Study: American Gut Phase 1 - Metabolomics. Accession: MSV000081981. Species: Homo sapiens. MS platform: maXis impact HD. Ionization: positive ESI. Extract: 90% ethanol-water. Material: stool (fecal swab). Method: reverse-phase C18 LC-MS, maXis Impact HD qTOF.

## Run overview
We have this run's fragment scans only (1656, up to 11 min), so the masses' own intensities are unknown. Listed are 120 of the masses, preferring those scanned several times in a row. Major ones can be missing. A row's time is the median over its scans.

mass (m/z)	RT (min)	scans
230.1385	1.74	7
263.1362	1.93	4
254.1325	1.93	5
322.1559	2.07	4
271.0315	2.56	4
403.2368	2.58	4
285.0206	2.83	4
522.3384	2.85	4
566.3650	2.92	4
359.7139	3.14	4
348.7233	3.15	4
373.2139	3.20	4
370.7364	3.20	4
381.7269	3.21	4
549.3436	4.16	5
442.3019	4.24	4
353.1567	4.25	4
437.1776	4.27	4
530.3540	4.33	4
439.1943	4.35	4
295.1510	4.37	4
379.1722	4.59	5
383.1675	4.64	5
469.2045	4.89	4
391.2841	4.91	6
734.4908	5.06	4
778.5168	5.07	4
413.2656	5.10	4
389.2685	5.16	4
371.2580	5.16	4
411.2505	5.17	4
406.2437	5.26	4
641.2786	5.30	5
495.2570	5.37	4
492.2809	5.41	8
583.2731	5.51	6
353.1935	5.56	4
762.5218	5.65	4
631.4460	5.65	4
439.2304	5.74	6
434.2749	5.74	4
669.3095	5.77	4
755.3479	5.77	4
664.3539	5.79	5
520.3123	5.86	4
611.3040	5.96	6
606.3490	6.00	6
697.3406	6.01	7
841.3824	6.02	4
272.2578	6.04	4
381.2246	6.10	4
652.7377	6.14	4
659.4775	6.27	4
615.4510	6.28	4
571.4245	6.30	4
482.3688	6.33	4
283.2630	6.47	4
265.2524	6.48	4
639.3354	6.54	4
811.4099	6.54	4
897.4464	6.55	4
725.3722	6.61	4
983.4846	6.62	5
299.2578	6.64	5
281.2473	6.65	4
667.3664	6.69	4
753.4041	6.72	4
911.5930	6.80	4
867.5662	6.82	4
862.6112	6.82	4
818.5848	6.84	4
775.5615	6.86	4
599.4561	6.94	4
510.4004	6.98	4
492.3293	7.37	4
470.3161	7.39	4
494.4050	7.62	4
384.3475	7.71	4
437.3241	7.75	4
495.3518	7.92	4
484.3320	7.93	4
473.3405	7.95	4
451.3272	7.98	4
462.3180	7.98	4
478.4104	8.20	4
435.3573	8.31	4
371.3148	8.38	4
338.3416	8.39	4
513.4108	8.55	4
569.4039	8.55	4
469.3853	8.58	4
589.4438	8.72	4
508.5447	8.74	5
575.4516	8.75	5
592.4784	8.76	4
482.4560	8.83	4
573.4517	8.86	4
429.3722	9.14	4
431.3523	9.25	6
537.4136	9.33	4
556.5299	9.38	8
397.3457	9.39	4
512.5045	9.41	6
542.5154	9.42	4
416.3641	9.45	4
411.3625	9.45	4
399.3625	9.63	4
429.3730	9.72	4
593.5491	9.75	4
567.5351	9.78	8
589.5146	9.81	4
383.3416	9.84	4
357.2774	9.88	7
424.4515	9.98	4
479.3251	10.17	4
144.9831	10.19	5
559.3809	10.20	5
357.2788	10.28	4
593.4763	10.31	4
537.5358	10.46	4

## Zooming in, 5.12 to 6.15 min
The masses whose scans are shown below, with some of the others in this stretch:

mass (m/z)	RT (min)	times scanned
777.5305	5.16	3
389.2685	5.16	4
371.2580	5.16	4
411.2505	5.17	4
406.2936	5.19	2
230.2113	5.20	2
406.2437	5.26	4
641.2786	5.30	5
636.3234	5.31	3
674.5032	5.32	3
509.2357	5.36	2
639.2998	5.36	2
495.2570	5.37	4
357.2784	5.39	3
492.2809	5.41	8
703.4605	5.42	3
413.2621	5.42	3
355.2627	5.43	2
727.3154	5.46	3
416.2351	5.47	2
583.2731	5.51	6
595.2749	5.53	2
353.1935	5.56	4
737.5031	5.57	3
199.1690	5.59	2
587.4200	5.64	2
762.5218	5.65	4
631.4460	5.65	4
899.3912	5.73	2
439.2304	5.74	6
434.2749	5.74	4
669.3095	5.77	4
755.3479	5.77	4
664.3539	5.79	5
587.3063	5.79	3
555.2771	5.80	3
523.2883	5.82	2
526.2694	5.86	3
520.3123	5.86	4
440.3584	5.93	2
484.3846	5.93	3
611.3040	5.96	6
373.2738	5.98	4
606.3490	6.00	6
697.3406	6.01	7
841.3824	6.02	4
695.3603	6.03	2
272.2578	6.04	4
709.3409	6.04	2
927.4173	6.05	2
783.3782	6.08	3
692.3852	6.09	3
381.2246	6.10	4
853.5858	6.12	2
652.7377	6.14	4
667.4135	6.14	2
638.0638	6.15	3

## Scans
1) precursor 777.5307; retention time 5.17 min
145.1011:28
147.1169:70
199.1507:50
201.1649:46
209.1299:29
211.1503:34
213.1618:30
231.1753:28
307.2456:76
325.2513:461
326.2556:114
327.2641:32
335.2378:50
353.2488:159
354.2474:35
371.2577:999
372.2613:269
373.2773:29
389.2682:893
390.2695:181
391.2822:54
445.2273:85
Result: The ion is C48H73O8+. Class: Steroids and steroid derivatives.
Annotated peaks:
  147.1169 C11H15+
  307.2456 C16H35O5+
  325.2513 C23H33O+
  335.2378 C24H31O+
  353.2488 C24H33O2+
  371.2577 C24H35O3+
  389.2682 C24H37O4+
  391.2822 C24H39O4+

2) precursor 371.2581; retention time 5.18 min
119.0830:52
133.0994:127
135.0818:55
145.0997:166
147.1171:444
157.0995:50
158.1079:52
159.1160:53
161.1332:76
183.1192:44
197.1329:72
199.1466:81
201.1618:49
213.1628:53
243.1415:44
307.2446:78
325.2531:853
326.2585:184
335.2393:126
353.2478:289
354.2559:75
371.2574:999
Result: The ion is C24H35O3+. Class: Steroids and steroid derivatives. May be an in-source fragment.
Annotated peaks:
  147.1171 C11H15+
  159.1160 C12H15+
  161.1332 C12H17+
  197.1329 C15H17+
  199.1466 C15H19+
  213.1628 C16H21+
  325.2531 C23H33O+
  353.2478 C24H33O2+
  371.2574 C24H35O3+ (precursor)

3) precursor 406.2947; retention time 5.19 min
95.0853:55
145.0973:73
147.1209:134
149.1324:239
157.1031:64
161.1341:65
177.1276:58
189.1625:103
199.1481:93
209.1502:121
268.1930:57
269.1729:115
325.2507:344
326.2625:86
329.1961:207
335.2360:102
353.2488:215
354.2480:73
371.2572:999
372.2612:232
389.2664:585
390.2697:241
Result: C24H40NO4+; most likely C24H36O4 as [M+NH4]+. No structure assigned. Class: Steroids and steroid derivatives.
Annotated peaks:
  95.0853 C7H11+
  149.1324 C11H17+
  177.1276 C12H17O+
  189.1625 C14H21+
  199.1481 C15H19+
  269.1729 C15H25O4+
  325.2507 C23H33O+
  335.2360 C24H31O+
  353.2488 C24H33O2+
  371.2572 C24H35O3+
  389.2664 C24H37O4+
Ranked candidates for C24H36O4 [M+NH4]+:
  3,12-Diketocholanic acid, CC(CCC(=O)O)C1CCC2C3CCC4CC(=O)CCC4(C)C3CC(=O)C12C (0.40)
  3,7-Diketocholanic acid, CC(CCC(=O)O)C1CCC2C3C(=O)CC4CC(=O)CCC4(C)C3CCC12C (0.03)
  not listed (0.57)

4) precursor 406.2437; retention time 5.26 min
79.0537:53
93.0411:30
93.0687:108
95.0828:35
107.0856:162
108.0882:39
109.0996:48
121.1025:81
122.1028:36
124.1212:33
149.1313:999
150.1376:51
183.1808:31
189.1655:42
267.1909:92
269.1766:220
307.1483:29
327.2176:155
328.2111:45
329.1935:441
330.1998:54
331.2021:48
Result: The ion is C19H36NO8+. Class: Carboxylic acids and derivatives.
Annotated peaks:
  79.0537 C6H7+
  93.0687 C7H9+
  107.0856 C8H11+
  149.1313 C11H17+
  269.1766 C18H23NO+•
  327.2176 C18H31O5+
  328.2111 C17H30NO5+
  329.1935 C17H29O6+

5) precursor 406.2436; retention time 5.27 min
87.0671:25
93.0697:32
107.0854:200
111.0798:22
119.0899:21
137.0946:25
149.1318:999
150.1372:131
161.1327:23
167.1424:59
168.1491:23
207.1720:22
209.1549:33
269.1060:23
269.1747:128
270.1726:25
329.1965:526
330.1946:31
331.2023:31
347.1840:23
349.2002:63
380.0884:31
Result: C19H36NO8+; most likely C19H32O8 as [M+NH4]+. No structure assigned. Class: Carboxylic acids and derivatives.
Annotated peaks:
  107.0854 C8H11+
  149.1318 C11H17+
  167.1424 C11H19O+
  269.1747 C15H25O4+
  329.1965 C17H29O6+

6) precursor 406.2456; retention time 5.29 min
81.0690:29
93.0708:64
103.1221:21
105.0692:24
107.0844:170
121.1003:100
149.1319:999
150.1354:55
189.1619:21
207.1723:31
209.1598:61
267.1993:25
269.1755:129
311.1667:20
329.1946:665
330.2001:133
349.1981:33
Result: C19H36NO8+; most likely C19H32O8 as [M+NH4]+. No structure assigned.
Annotated peaks:
  107.0844 C8H11+
  121.1003 C9H13+
  149.1319 C11H17+
  269.1755 C15H25O4+
  329.1946 C17H29O6+

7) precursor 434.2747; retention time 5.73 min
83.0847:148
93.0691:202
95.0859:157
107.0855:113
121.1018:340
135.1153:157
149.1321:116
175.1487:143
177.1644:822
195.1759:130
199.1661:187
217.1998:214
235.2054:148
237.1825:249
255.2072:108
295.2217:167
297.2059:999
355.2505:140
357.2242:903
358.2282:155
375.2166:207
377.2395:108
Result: C21H40NO8+; most likely C21H36O8 as [M+NH4]+. No structure assigned.
Annotated peaks:
  83.0847 C6H11+
  93.0691 C7H9+
  95.0859 C7H11+
  107.0855 C8H11+
  121.1018 C9H13+
  149.1321 C11H17+
  175.1487 C13H19+
  177.1644 C13H21+
  235.2054 C16H27O+
  297.2059 C17H29O4+
  357.2242 C19H33O6+
Ranked candidates for C21H36O8 [M+NH4]+:
  [7-acetyloxy-4,4-bis(3-acetyloxypropyl)heptyl] acetate, CC(=O)OCCCC(CCCOC(C)=O)(CCCOC(C)=O)CCCOC(C)=O (0.07)
  [(2S,3S,4R)-2,3,4-triacetyloxytridecyl] acetate, CCCCCCCCCC(OC(C)=O)C(OC(C)=O)C(COC(C)=O)OC(C)=O (0.05)
  not listed (0.88)

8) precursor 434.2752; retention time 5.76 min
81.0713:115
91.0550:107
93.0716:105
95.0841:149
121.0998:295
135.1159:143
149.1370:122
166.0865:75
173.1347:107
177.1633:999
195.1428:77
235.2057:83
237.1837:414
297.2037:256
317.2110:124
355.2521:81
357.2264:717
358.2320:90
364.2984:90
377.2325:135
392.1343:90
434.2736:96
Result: C21H40NO8+; most likely C21H36O8 as [M+NH4]+. No structure assigned.
Annotated peaks:
  91.0550 C7H7+
  135.1159 C10H15+
  166.0865 C9H12NO2+
  177.1633 C13H21+
  235.2057 C16H27O+
  237.1837 C15H25O2+
  297.2037 C17H29O4+
  317.2110 C20H29O3+
  357.2264 C19H33O6+
  434.2736 C21H40NO8+ (precursor)
Ranked candidates for C21H36O8 [M+NH4]+:
  [7-acetyloxy-4,4-bis(3-acetyloxypropyl)heptyl] acetate, CC(=O)OCCCC(CCCOC(C)=O)(CCCOC(C)=O)CCCOC(C)=O (0.07)
  [(2S,3S,4R)-2,3,4-triacetyloxytridecyl] acetate, CCCCCCCCCC(OC(C)=O)C(OC(C)=O)C(COC(C)=O)OC(C)=O (0.05)
  not listed (0.88)

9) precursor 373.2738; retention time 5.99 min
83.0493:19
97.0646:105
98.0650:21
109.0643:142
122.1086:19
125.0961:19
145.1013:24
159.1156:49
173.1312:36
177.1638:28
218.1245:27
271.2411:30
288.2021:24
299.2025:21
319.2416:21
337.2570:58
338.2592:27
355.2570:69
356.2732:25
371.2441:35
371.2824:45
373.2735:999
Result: The ion is C24H37O3+. Class: Steroids and steroid derivatives.
Annotated peaks:
  83.0493 C5H7O+
  97.0646 C6H9O+
  109.0643 C7H9O+
  125.0961 C8H13O+
  145.1013 C11H13+
  159.1156 C12H15+
  173.1312 C13H17+
  177.1638 C13H21+
  271.2411 C20H31+
  319.2416 C24H31+
  373.2735 C24H37O3+ (precursor)

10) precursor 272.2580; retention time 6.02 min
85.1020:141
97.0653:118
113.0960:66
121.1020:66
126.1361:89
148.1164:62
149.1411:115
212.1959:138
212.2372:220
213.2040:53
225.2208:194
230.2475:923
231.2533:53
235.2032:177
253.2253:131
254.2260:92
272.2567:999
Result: The ion is C16H34NO2+.
Annotated peaks:
  85.1020 C6H13+
  97.0653 C6H9O+
  113.0960 C7H13O+
  212.2372 C14H30N+
  225.2208 C15H29O+
  230.2475 C14H32NO+
  272.2567 C16H34NO2+ (precursor)
Ranked candidates for C16H33NO2 [M+H]+:
  N-dodecyl-N-(2-hydroxyethyl)acetamide, CCCCCCCCCCCCN(CCO)C(C)=O (0.11)
  2-(Dodecyldimethylammonio)acetate, CCCCCCCCCCCC[N+](C)(C)CC(=O)[O-] (0.07)
  12-(dimethylamino)dodecyl acetate, CC(=O)OCCCCCCCCCCCCN(C)C (0.05)
  not listed (0.77)

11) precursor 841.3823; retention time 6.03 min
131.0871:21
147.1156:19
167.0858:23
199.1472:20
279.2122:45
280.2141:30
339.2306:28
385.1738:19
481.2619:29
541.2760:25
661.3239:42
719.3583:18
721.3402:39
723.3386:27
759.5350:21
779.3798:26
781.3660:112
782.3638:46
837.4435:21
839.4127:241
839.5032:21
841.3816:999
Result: Ion formula probably C39H62NaO18+. This ion alone may not settle the call.
Annotated peaks:
  147.1156 C11H15+
  167.0858 C13H11+
  199.1472 C15H19+
  541.2760 C29H42NaO8+
  779.3798 C38H60NaO15+
  781.3660 C39H57O16+
  782.3638 C37H59NaO16+•
  841.3816 C39H62NaO18+ (precursor)

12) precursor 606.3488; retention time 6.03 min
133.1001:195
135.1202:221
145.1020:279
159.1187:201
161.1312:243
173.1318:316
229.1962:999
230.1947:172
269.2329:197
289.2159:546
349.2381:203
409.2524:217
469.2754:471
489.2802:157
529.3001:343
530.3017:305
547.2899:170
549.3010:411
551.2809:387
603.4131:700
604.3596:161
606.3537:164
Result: Ion formula probably C29H52NO12+. This scan alone may not settle the call.

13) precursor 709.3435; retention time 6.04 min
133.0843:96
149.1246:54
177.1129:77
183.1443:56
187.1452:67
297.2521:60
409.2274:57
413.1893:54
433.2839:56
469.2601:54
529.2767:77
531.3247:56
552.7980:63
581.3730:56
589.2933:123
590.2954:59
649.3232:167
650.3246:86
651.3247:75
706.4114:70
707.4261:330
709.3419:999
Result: Ion formula probably C34H54NaO14+. This scan alone may not settle the call.

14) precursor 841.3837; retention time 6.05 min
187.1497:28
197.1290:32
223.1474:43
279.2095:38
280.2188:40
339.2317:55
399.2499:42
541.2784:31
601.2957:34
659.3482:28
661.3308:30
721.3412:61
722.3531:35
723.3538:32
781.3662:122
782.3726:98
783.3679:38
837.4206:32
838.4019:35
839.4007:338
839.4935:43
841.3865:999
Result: Ion formula probably C39H62NaO18+. This ion alone may not settle the call.
Annotated peaks:
  223.1474 C17H19+
  280.2188 C21H28+•
  339.2317 C23H31O2+
  541.2784 C29H42NaO8+
  601.2957 C31H46NaO10+
  722.3531 C37H54O14+•
  781.3662 C39H57O16+
  841.3865 C39H62NaO18+ (precursor)

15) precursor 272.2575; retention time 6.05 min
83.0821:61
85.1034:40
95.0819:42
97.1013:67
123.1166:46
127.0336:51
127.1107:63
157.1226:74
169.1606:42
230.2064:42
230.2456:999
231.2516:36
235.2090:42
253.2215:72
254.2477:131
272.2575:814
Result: The ion is C16H34NO2+. This scan alone may not settle the call.

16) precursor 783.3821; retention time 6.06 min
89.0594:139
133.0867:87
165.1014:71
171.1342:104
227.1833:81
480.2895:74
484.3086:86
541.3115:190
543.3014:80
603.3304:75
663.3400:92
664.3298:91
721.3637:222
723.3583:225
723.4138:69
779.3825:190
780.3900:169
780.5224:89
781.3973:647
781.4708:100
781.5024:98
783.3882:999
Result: Mass differences fit C2H4O2 to 723.3583. By mass alone: 133.0867 C6H13O3+, 89.0594 C4H9O2+. Commonly read as 89.0594 (polyethylene glycol unit), though other structures fit. No formula scored well. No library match.

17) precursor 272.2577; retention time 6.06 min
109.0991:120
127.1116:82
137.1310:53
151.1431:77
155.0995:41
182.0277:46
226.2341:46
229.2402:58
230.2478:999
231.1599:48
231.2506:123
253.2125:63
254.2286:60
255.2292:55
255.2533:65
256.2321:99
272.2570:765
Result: The ion is C16H34NO2+.
Annotated peaks:
  127.1116 C8H15O+
  230.2478 C14H32NO+
  272.2570 C16H34NO2+ (precursor)

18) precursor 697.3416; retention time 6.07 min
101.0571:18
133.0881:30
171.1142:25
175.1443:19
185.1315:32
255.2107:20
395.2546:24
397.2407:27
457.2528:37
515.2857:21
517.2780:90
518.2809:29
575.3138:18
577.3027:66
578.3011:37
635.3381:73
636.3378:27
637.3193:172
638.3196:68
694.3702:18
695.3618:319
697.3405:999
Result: Ion formula probably C33H54NaO14+. This scan alone may not settle the call.
Annotated peaks:
  185.1315 C14H17+
  255.2107 C19H27+
  395.2546 C24H36NaO3+
  397.2407 C18H37O9+
  457.2528 C25H38NaO6+
  515.2857 C26H43O10+
  517.2780 C27H42NaO8+
  577.3027 C31H45O10+
  635.3381 C32H52NaO11+
  637.3193 C31H50NaO12+
  697.3405 C33H54NaO14+ (precursor)

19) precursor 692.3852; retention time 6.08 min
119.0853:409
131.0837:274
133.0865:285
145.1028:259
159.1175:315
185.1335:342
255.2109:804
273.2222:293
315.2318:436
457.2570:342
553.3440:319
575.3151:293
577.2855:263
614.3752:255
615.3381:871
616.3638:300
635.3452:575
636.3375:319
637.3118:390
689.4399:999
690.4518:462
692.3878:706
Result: Ion formula probably C33H58NO14+.

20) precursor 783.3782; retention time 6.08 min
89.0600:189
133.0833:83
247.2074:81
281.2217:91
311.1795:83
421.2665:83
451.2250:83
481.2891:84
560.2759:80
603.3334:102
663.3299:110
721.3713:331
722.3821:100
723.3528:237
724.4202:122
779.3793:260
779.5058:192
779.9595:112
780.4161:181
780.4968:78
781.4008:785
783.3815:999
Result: Mass differences fit C2H4O2 to 723.3528. By mass alone: 89.0600 C4H9O2+. Commonly read as 89.0600 (polyethylene glycol unit), though other structures fit. No formula scored well. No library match.

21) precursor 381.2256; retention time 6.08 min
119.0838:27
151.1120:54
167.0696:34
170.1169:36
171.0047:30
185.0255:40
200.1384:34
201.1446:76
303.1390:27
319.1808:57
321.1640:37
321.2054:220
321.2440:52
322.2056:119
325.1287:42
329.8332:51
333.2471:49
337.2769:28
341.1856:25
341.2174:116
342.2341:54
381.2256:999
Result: Ion formula probably C19H34NaO6+. This scan alone may not settle the call.

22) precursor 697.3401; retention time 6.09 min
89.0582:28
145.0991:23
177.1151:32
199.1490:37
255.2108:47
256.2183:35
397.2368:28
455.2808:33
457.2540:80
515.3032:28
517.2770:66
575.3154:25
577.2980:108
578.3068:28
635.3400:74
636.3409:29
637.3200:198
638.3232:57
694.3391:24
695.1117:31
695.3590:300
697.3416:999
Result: Ion formula probably C33H54NaO14+. This scan alone may not settle the call.
Annotated peaks:
  199.1490 C15H19+
  255.2108 C19H27+
  256.2183 C19H28+•
  457.2540 C25H38NaO6+
  515.3032 C23H47O12+
  517.2770 C27H42NaO8+
  575.3154 C30H48NaO9+
  635.3400 C32H52NaO11+
  697.3416 C33H54NaO14+ (precursor)

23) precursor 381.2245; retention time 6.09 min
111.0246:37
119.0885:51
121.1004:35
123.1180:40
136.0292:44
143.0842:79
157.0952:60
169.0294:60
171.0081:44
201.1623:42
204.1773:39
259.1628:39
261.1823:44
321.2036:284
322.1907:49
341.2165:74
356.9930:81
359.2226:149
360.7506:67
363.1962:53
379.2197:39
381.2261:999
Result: Ion formula probably C19H34NaO6+.

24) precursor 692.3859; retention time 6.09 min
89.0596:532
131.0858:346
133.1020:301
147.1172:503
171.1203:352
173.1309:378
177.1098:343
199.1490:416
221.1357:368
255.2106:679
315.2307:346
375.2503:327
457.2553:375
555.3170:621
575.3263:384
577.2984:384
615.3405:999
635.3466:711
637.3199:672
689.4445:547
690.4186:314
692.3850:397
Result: Ion formula probably C33H58NO14+. This scan alone may not settle the call.

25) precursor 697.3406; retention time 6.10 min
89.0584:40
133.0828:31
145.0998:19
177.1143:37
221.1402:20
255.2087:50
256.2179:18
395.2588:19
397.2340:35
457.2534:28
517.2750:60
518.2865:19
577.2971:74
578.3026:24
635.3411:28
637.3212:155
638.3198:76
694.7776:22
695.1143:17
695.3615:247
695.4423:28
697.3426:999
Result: Ion formula probably C33H54NaO14+. This scan alone may not settle the call.

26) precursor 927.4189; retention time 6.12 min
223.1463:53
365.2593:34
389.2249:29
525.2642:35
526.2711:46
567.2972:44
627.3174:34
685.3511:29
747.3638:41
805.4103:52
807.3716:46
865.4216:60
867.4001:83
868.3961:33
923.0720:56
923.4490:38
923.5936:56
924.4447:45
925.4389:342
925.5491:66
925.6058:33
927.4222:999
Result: Ion formula probably C43H68NaO20+. This scan alone may not settle the call.

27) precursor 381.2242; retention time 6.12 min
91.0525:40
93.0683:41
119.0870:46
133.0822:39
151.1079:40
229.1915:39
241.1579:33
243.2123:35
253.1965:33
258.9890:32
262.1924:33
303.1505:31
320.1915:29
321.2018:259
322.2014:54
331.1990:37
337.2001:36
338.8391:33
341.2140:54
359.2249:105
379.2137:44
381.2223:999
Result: Ion formula probably C19H34NaO6+.

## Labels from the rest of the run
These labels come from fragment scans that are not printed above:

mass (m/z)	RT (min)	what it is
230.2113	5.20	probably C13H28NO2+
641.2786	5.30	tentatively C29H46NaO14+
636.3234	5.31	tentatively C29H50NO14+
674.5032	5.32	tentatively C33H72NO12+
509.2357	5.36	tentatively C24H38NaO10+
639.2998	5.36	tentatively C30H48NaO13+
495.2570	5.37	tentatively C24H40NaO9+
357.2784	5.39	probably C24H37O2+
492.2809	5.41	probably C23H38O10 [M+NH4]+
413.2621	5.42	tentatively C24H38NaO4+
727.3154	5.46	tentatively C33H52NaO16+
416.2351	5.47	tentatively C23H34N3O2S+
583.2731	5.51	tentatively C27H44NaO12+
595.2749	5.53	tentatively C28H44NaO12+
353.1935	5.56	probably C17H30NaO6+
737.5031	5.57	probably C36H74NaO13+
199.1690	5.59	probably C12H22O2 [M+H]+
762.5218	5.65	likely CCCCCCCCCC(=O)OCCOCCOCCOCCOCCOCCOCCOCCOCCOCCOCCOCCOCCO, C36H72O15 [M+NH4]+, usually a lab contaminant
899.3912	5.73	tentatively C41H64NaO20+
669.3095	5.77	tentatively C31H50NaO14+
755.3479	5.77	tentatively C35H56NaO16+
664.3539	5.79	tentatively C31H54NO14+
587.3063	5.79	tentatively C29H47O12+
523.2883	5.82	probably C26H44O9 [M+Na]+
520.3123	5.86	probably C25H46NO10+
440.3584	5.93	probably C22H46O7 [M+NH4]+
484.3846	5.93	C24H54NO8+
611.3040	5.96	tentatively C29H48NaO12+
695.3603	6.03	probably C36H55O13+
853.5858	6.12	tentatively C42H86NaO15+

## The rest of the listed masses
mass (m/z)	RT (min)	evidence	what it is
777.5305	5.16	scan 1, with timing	probably [2M+H]+ of the molecule that gives 406.2936 (C24H36O4)
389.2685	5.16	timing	probably [M+H]+ of the molecule that gives 406.2936 (C24H36O4)
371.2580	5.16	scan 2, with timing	probably [M+H-H2O]+ of the molecule that gives 406.2936 (C24H36O4)
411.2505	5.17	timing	probably [M+Na]+ of the molecule that gives 406.2936 (C24H36O4)
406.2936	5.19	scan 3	probably C24H36O4 [M+NH4]+
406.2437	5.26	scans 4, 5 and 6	probably C19H32O8 [M+NH4]+
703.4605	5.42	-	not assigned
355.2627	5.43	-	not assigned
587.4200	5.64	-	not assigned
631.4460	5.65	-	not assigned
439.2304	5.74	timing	probably [M+Na]+ of the molecule that gives 434.2749 (C21H36O8)
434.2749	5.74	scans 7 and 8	probably C21H36O8 [M+NH4]+
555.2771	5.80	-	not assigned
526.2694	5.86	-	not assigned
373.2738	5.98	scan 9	C24H37O3+
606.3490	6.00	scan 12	tentatively C29H52NO12+
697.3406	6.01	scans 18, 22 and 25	tentatively C33H54NaO14+
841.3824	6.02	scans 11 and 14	tentatively C39H62NaO18+
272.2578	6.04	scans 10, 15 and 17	C16H34NO2+
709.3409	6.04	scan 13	tentatively C34H54NaO14+
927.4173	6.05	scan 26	tentatively C43H68NaO20+
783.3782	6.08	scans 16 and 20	not assigned
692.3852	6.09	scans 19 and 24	tentatively C33H58NO14+
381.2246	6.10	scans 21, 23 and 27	tentatively C19H34NaO6+
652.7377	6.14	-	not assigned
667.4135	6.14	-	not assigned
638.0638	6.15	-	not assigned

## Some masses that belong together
- At 5.19 min, 5 masses probably come from one molecule, C24H36O4: 406.2936 [M+NH4]+, 389.2685 [M+H]+, 411.2505 [M+Na]+, 371.2580 [M+H-H2O]+ and 777.5305 [2M+H]+.
- At 5.74 min, 2 masses probably come from one molecule, C21H36O8: 434.2749 [M+NH4]+ and 439.2304 [M+Na]+.